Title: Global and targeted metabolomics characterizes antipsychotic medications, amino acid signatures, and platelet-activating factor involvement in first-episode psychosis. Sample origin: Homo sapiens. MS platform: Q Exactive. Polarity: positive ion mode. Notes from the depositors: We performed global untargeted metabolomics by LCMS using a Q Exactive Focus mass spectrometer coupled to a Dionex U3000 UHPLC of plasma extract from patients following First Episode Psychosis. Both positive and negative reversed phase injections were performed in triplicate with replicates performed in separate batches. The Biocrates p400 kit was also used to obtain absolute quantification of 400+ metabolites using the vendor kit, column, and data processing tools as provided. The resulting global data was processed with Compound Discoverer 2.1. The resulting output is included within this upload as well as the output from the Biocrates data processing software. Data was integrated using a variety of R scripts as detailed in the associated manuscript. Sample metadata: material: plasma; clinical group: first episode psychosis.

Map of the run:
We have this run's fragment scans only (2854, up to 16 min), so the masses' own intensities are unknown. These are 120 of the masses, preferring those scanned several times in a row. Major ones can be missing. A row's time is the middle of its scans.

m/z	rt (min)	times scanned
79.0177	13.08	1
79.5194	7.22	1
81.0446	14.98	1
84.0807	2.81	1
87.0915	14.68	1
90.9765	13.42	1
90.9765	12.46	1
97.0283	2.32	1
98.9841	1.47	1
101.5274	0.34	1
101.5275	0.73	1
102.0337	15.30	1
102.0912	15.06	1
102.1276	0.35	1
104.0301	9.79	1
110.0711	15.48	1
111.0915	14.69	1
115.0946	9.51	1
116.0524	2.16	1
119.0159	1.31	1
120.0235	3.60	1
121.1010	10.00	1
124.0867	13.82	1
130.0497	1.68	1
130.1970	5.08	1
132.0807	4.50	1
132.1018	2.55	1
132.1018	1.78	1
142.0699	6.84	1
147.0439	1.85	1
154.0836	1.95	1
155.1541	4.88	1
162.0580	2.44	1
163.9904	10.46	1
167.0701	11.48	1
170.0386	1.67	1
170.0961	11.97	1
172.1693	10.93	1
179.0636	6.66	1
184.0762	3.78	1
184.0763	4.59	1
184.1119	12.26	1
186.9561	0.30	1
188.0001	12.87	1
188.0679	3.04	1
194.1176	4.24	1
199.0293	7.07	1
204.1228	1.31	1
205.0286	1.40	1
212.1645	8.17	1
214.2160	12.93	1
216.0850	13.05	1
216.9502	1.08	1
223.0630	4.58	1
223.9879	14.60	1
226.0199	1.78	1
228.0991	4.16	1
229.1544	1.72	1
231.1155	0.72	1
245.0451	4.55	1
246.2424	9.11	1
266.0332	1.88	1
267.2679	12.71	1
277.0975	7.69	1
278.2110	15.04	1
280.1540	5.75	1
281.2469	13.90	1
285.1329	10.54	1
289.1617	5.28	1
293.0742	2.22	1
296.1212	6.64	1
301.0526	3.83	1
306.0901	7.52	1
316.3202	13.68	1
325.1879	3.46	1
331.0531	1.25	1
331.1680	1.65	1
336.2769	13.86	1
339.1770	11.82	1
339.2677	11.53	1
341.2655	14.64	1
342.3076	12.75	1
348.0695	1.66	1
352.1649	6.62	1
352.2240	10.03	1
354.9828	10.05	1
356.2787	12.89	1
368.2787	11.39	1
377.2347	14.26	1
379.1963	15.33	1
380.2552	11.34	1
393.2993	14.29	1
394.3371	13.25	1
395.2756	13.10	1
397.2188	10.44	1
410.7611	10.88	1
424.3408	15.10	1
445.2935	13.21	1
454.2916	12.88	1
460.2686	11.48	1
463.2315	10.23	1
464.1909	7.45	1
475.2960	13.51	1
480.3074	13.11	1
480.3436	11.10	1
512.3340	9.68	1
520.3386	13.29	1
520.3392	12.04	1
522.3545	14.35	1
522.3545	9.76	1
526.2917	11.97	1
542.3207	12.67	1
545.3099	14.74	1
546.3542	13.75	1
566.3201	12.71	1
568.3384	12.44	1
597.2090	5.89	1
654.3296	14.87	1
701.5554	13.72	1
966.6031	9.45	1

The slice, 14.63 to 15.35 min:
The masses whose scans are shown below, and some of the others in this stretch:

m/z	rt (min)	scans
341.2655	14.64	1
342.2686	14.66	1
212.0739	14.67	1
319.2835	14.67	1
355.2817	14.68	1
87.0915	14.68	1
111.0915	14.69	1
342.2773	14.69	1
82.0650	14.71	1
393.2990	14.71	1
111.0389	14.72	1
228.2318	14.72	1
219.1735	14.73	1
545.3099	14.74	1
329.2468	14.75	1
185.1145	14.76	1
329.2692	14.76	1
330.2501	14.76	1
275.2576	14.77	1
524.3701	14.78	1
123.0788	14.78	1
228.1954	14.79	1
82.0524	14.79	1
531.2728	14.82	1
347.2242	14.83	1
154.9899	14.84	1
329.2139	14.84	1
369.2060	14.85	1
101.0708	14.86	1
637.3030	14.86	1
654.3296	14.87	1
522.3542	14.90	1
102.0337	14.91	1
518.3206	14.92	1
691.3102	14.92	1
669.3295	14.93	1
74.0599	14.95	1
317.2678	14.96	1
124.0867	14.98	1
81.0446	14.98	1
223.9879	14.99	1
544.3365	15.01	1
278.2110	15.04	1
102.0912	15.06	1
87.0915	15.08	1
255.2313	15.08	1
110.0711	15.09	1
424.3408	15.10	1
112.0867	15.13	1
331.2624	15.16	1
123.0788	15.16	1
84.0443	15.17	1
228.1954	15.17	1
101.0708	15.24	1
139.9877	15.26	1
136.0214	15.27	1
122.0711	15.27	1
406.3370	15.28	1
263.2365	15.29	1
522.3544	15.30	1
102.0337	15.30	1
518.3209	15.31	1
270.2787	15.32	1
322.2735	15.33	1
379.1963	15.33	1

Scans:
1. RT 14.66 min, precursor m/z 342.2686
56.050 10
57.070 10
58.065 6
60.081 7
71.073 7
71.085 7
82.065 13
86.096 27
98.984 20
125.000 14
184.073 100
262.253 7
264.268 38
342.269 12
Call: By mass alone: 86.096 C5H12N+, 82.065 C5H8N+, 71.085 C5H11+, 60.081 C3H10N+, 58.065 C3H8N+, 57.070 C4H9+, 56.050 C3H6N+. No formula scored well. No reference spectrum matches.

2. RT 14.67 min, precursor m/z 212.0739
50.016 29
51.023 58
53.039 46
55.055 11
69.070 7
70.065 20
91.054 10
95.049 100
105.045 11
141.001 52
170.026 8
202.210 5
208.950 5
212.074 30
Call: Tentative composition C10H14NO2S+.
Peaks:
- m/z 50.016 C4H2+•
- m/z 51.023 C4H3+
- m/z 53.039 C4H5+
- m/z 55.055 C4H7+
- m/z 69.070 C5H9+
- m/z 70.065 C4H8N+
- m/z 91.054 C7H7+
- m/z 95.049 C6H7O+
- m/z 141.001 C6H5O2S+
- m/z 212.074 C10H14NO2S+ precursor
Candidates for C10H13NO2S [M+H]+, with the chance of each:
- 1-(benzenesulfonyl)pyrrolidine, O=S(=O)(c1ccccc1)N1CCCC1 (0.44)
- other (0.56)

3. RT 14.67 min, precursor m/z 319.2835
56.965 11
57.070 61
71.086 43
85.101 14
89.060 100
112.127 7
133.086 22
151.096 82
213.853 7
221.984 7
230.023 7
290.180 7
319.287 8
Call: [M+H]+ of Triethylene Glycol Monododecyl Ether (C18H38O4); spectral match. CCCCCCCCCCCCOCCOCCOCCO Chain isomers are possible.
Peaks:
- m/z 57.070 C4H9+
- m/z 71.086 C5H11+
- m/z 85.101 C6H13+
- m/z 151.096 C6H15O4+
- m/z 319.287 C18H39O4+ precursor

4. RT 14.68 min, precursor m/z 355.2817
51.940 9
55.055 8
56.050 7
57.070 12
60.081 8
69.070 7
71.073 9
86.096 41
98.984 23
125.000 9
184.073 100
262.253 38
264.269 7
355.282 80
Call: By mass alone: 86.096 C5H12N+, 69.070 C5H9+, 60.081 C3H10N+, 57.070 C4H9+, 56.050 C3H6N+, 55.055 C4H7+. No formula scored well. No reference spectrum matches.

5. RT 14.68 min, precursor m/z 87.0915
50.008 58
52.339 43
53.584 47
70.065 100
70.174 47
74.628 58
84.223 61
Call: Ion formula C4H11N2+; adduct and structure open. This scan alone may not settle the call. Much of the strong signal is not assigned to this ion.

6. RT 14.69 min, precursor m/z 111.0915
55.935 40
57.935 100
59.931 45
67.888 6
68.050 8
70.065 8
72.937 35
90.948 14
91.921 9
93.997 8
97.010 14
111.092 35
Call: Likely inorganic or metal-containing ion.

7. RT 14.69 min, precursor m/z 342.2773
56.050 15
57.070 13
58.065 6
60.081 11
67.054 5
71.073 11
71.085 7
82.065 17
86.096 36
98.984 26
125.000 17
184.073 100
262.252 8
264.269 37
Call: By mass alone: 86.096 C5H12N+, 82.065 C5H8N+, 71.085 C5H11+, 60.081 C3H10N+, 58.065 C3H8N+, 57.070 C4H9+, 56.050 C3H6N+. No formula scored well. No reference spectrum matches.

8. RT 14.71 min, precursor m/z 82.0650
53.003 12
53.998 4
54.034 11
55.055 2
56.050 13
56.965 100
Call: Ion formula C5H8N+; adduct and structure open. Much of the strong signal is not assigned to this ion.

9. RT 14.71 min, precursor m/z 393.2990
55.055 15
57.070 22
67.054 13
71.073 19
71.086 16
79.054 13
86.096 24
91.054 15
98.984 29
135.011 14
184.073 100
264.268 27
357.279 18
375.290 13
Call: Mass differences fit H2O to 375.290, 2 H2O to 357.279. By mass alone: 91.054 C7H7+, 86.096 C5H12N+, 79.054 C6H7+, 71.086 C5H11+, 67.054 C5H7+, 57.070 C4H9+, 55.055 C4H7+. No formula scored well. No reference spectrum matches.

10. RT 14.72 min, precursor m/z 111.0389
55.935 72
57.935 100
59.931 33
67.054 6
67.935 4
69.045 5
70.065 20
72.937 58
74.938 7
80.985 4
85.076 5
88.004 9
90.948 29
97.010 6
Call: Likely inorganic or metal-containing ion.

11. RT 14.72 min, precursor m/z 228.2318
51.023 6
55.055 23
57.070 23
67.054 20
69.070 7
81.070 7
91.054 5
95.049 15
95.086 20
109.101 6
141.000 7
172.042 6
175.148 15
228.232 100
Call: C14H30NO+; most likely C14H29NO as [M+H]+. No structure assigned.
Peaks:
- m/z 51.023 C4H3+
- m/z 55.055 C4H7+
- m/z 57.070 C4H9+
- m/z 67.054 C5H7+
- m/z 69.070 C5H9+
- m/z 81.070 C6H9+
- m/z 95.086 C7H11+
- m/z 109.101 C8H13+
- m/z 228.232 C14H30NO+ precursor
Candidates for C14H29NO [M+H]+, with the chance of each:
- 14-aminotetradecan-2-one, CC(=O)CCCCCCCCCCCCN (0.06)
- Tetradecanamide, CCCCCCCCCCCCCC(N)=O (0.04)
- other (0.90)

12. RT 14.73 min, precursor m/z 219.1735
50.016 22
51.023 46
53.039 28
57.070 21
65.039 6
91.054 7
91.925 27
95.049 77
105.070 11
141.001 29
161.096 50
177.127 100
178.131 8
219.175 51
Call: C15H23O+; most likely C15H22O as [M+H]+. No structure assigned.
Peaks:
- m/z 50.016 C4H2+•
- m/z 51.023 C4H3+
- m/z 53.039 C4H5+
- m/z 57.070 C4H9+
- m/z 65.039 C5H5+
- m/z 91.054 C7H7+
- m/z 95.049 C6H7O+
- m/z 105.070 C8H9+
- m/z 161.096 C11H13O+
- m/z 177.127 C12H17O+
- m/z 219.175 C15H23O+ precursor

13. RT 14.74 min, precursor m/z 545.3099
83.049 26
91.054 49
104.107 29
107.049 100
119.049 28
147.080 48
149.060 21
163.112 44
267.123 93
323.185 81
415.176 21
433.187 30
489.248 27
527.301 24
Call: Tentative composition C31H45O8+.
Peaks:
- m/z 83.049 C5H7O+
- m/z 91.054 C7H7+
- m/z 107.049 C7H7O+
- m/z 119.049 C8H7O+
- m/z 147.080 C10H11O+
- m/z 149.060 C9H9O2+
- m/z 163.112 C11H15O+
- m/z 267.123 C14H19O5+
- m/z 323.185 C18H27O5+
- m/z 415.176 C23H27O7+
- m/z 433.187 C23H29O8+
- m/z 489.248 C27H37O8+
- m/z 527.301 C31H43O7+

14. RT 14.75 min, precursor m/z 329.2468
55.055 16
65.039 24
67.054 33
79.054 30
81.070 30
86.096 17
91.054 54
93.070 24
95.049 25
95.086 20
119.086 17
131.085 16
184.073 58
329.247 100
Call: By mass alone: 131.085 C10H11+, 119.086 C9H11+, 95.086 C7H11+, 95.049 C6H7O+, 93.070 C7H9+, 91.054 C7H7+, 86.096 C5H12N+, 81.070 C6H9+, 79.054 C6H7+, 67.054 C5H7+, 65.039 C5H5+, 55.055 C4H7+. No formula scored well. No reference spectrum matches.

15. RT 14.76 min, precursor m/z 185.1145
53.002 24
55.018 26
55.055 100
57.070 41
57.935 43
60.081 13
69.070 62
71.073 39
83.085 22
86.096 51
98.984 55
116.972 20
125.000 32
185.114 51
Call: By mass alone: 60.081 C3H10N+, 57.070 C4H9+. No formula scored well. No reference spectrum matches.

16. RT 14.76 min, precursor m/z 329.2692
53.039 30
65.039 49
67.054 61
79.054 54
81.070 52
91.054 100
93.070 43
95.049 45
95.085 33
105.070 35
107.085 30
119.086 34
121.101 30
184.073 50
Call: By mass alone: 121.101 C9H13+, 119.086 C9H11+, 107.085 C8H11+, 105.070 C8H9+, 95.085 C7H11+, 95.049 C6H7O+, 93.070 C7H9+, 91.054 C7H7+, 81.070 C6H9+, 79.054 C6H7+, 67.054 C5H7+, 65.039 C5H5+, 53.039 C4H5+. No formula scored well. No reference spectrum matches.

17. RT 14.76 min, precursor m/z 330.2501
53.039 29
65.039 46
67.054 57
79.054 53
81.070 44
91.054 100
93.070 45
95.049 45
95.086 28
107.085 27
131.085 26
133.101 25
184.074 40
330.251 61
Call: By mass alone: 133.101 C10H13+, 107.085 C8H11+, 95.086 C7H11+, 95.049 C6H7O+, 93.070 C7H9+, 91.054 C7H7+, 81.070 C6H9+, 79.054 C6H7+, 67.054 C5H7+, 65.039 C5H5+, 53.039 C4H5+. No formula scored well. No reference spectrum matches.

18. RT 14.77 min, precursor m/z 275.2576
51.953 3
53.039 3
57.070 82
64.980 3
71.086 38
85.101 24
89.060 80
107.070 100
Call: [M+H]+ of C16H34O3; probably 2-(2-dodecoxyethoxy)ethanol, CCCCCCCCCCCCOCCOCCO or a near isomer. Likely class: Organooxygen compounds.
Peaks:
- m/z 57.070 C4H9+
- m/z 71.086 C5H11+
- m/z 85.101 C6H13+
- m/z 107.070 C4H11O3+

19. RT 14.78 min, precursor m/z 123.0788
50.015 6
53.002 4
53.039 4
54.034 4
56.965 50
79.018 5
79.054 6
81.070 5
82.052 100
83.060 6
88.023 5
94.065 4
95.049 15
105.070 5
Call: By mass alone: 105.070 C8H9+, 95.049 C6H7O+, 83.060 C4H7N2+, 81.070 C6H9+, 79.054 C6H7+. No formula scored well. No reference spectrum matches.

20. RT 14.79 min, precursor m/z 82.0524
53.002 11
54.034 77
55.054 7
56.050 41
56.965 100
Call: By mass alone: 54.034 C3H4N+. No formula scored well. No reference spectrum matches.

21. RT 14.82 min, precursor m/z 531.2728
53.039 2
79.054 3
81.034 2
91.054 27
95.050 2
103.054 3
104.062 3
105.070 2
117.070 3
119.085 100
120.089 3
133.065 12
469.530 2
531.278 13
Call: By mass alone: 119.085 C9H11+, 91.054 C7H7+. Candidate ion formulas, none certain: C25H43N2O8S+, score 0.39. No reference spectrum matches.

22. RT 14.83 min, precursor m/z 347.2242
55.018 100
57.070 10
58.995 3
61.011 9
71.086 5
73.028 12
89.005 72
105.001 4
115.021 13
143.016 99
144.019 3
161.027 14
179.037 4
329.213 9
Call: [M+H]+ of C18H34O4S; a weak lead is 3-(3-dodecoxy-3-oxopropyl)sulfanylpropanoic acid, CCCCCCCCCCCCOC(=O)CCSCCC(=O)O or something close to it. Likely class: Carboxylic acids and derivatives.
Peaks:
- m/z 55.018 C3H3O+
- m/z 57.070 C4H9+
- m/z 61.011 C2H5S+
- m/z 71.086 C5H11+
- m/z 73.028 C3H5O2+
- m/z 89.005 C3H5OS+
- m/z 105.001 C3H5O2S+
- m/z 115.021 C5H7OS+
- m/z 143.016 C6H7O2S+
- m/z 161.027 C6H9O3S+
- m/z 329.213 C18H33O3S+

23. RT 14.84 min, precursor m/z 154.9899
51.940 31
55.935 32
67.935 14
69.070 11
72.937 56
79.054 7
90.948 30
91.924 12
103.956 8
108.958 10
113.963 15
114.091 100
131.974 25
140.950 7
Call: Likely inorganic or metal-containing ion.

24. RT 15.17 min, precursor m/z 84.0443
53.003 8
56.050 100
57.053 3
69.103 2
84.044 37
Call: Ion formula C4H6NO+; adduct and structure open.
Peaks:
- m/z 53.003 C3HO+
- m/z 56.050 C3H6N+
- m/z 84.044 C4H6NO+ precursor

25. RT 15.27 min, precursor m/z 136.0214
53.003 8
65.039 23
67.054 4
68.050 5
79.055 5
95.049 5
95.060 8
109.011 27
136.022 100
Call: Ion formula C7H6NS+; adduct and structure open.
Peaks:
- m/z 65.039 C5H5+
- m/z 109.011 C6H5S+
- m/z 136.022 C7H6NS+ precursor

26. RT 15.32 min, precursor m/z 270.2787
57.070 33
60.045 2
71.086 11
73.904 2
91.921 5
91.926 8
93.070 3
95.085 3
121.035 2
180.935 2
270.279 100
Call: Ion formula C17H36NO+; adduct and structure open.
Peaks:
- m/z 57.070 C4H9+
- m/z 60.045 C2H6NO+
- m/z 71.086 C5H11+
- m/z 93.070 C7H9+
- m/z 95.085 C7H11+
- m/z 270.279 C17H36NO+ precursor

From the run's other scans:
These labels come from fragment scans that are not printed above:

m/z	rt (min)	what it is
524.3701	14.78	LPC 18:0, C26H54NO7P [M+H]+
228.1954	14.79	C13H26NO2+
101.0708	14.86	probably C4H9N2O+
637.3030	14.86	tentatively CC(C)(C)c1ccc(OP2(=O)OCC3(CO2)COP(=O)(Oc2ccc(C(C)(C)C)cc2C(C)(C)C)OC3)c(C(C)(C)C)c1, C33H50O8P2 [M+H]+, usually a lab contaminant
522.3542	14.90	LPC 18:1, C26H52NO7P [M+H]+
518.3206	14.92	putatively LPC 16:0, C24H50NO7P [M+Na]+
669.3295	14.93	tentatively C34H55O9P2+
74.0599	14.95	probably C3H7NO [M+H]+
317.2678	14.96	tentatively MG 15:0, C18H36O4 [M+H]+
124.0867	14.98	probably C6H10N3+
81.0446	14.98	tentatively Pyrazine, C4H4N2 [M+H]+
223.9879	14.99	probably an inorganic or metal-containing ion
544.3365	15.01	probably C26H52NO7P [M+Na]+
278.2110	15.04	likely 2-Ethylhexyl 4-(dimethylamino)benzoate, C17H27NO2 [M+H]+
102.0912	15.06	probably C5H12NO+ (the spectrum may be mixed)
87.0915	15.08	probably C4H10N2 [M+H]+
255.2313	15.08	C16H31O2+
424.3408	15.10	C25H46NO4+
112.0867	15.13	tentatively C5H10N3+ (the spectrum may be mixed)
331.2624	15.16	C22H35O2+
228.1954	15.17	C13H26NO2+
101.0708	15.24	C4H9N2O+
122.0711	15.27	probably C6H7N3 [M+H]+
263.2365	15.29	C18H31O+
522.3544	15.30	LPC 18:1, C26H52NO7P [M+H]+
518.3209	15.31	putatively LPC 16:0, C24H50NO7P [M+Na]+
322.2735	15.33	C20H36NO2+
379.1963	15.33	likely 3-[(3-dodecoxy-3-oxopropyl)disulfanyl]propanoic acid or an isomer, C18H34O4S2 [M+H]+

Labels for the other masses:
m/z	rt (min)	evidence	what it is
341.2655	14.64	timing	probably [M+Na]+ of the molecule that gives 319.2835 (putatively Triethylene Glycol Monododecyl Ether or an isomer), usually a lab contaminant
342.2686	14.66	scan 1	unknown
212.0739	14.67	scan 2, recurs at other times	tentatively C10H14NO2S+ (perhaps background, or a peak's tail)
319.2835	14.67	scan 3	putatively Triethylene Glycol Monododecyl Ether or an isomer, C18H38O4 [M+H]+, usually a lab contaminant
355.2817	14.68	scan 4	unknown
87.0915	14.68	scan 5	probably C4H11N2+ (the spectrum may be mixed)
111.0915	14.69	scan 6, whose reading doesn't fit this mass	unknown
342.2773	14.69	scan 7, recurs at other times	unknown (perhaps background, or a peak's tail)
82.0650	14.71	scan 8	probably C5H8N+ (the spectrum may be mixed)
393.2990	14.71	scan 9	unknown
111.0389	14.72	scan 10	probably an inorganic or metal-containing ion
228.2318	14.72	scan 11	probably C14H29NO [M+H]+
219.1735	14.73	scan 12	probably C15H22O [M+H]+
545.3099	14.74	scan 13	tentatively C31H45O8+
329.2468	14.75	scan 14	unknown
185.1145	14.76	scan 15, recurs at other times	unknown (perhaps background, or a peak's tail)
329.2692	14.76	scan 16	unknown
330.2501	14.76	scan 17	unknown
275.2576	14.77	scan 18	likely 2-(2-dodecoxyethoxy)ethanol or an isomer, C16H34O3 [M+H]+, usually a lab contaminant
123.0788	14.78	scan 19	unknown
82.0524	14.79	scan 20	unknown
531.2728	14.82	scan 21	unknown
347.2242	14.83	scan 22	tentatively 3-(3-dodecoxy-3-oxopropyl)sulfanylpropanoic acid or an isomer, C18H34O4S [M+H]+, usually a lab contaminant
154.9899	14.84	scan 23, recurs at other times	probably an inorganic or metal-containing ion (perhaps background, or a peak's tail)
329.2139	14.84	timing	probably [M+H-H2O]+ of the molecule that gives 347.2242 (C18H34O4S), usually a lab contaminant
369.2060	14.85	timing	probably [M+Na]+ of the molecule that gives 347.2242 (C18H34O4S), usually a lab contaminant
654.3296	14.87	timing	probably [M+NH4]+ of the molecule that gives 637.3030 (C33H50O8P2), usually a lab contaminant
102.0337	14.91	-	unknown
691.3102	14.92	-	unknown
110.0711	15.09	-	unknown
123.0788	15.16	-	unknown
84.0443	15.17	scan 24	C4H6NO+
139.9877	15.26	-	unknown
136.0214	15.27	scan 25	C7H6NS+
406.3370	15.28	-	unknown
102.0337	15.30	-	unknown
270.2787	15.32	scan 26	C17H36NO+

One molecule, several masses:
- At 14.67 min, 2 masses probably come from one molecule, putatively Triethylene Glycol Monododecyl Ether or an isomer (C18H38O4), usually a lab contaminant: 319.2835 [M+H]+ and 341.2655 [M+Na]+.
- At 14.83 min, 3 masses probably come from one molecule, tentatively 3-(3-dodecoxy-3-oxopropyl)sulfanylpropanoic acid or an isomer (C18H34O4S), usually a lab contaminant: 347.2242 [M+H]+, 369.2060 [M+Na]+ and 329.2139 [M+H-H2O]+.
- At 14.86 min, 2 masses probably come from one molecule, tentatively CC(C)(C)c1ccc(OP2(=O)OCC3(CO2)COP(=O)(Oc2ccc(C(C)(C)C)cc2C(C)(C)C)OC3)c(C(C)(C)C)c1 (C33H50O8P2), usually a lab contaminant: 637.3030 [M+H]+ and 654.3296 [M+NH4]+.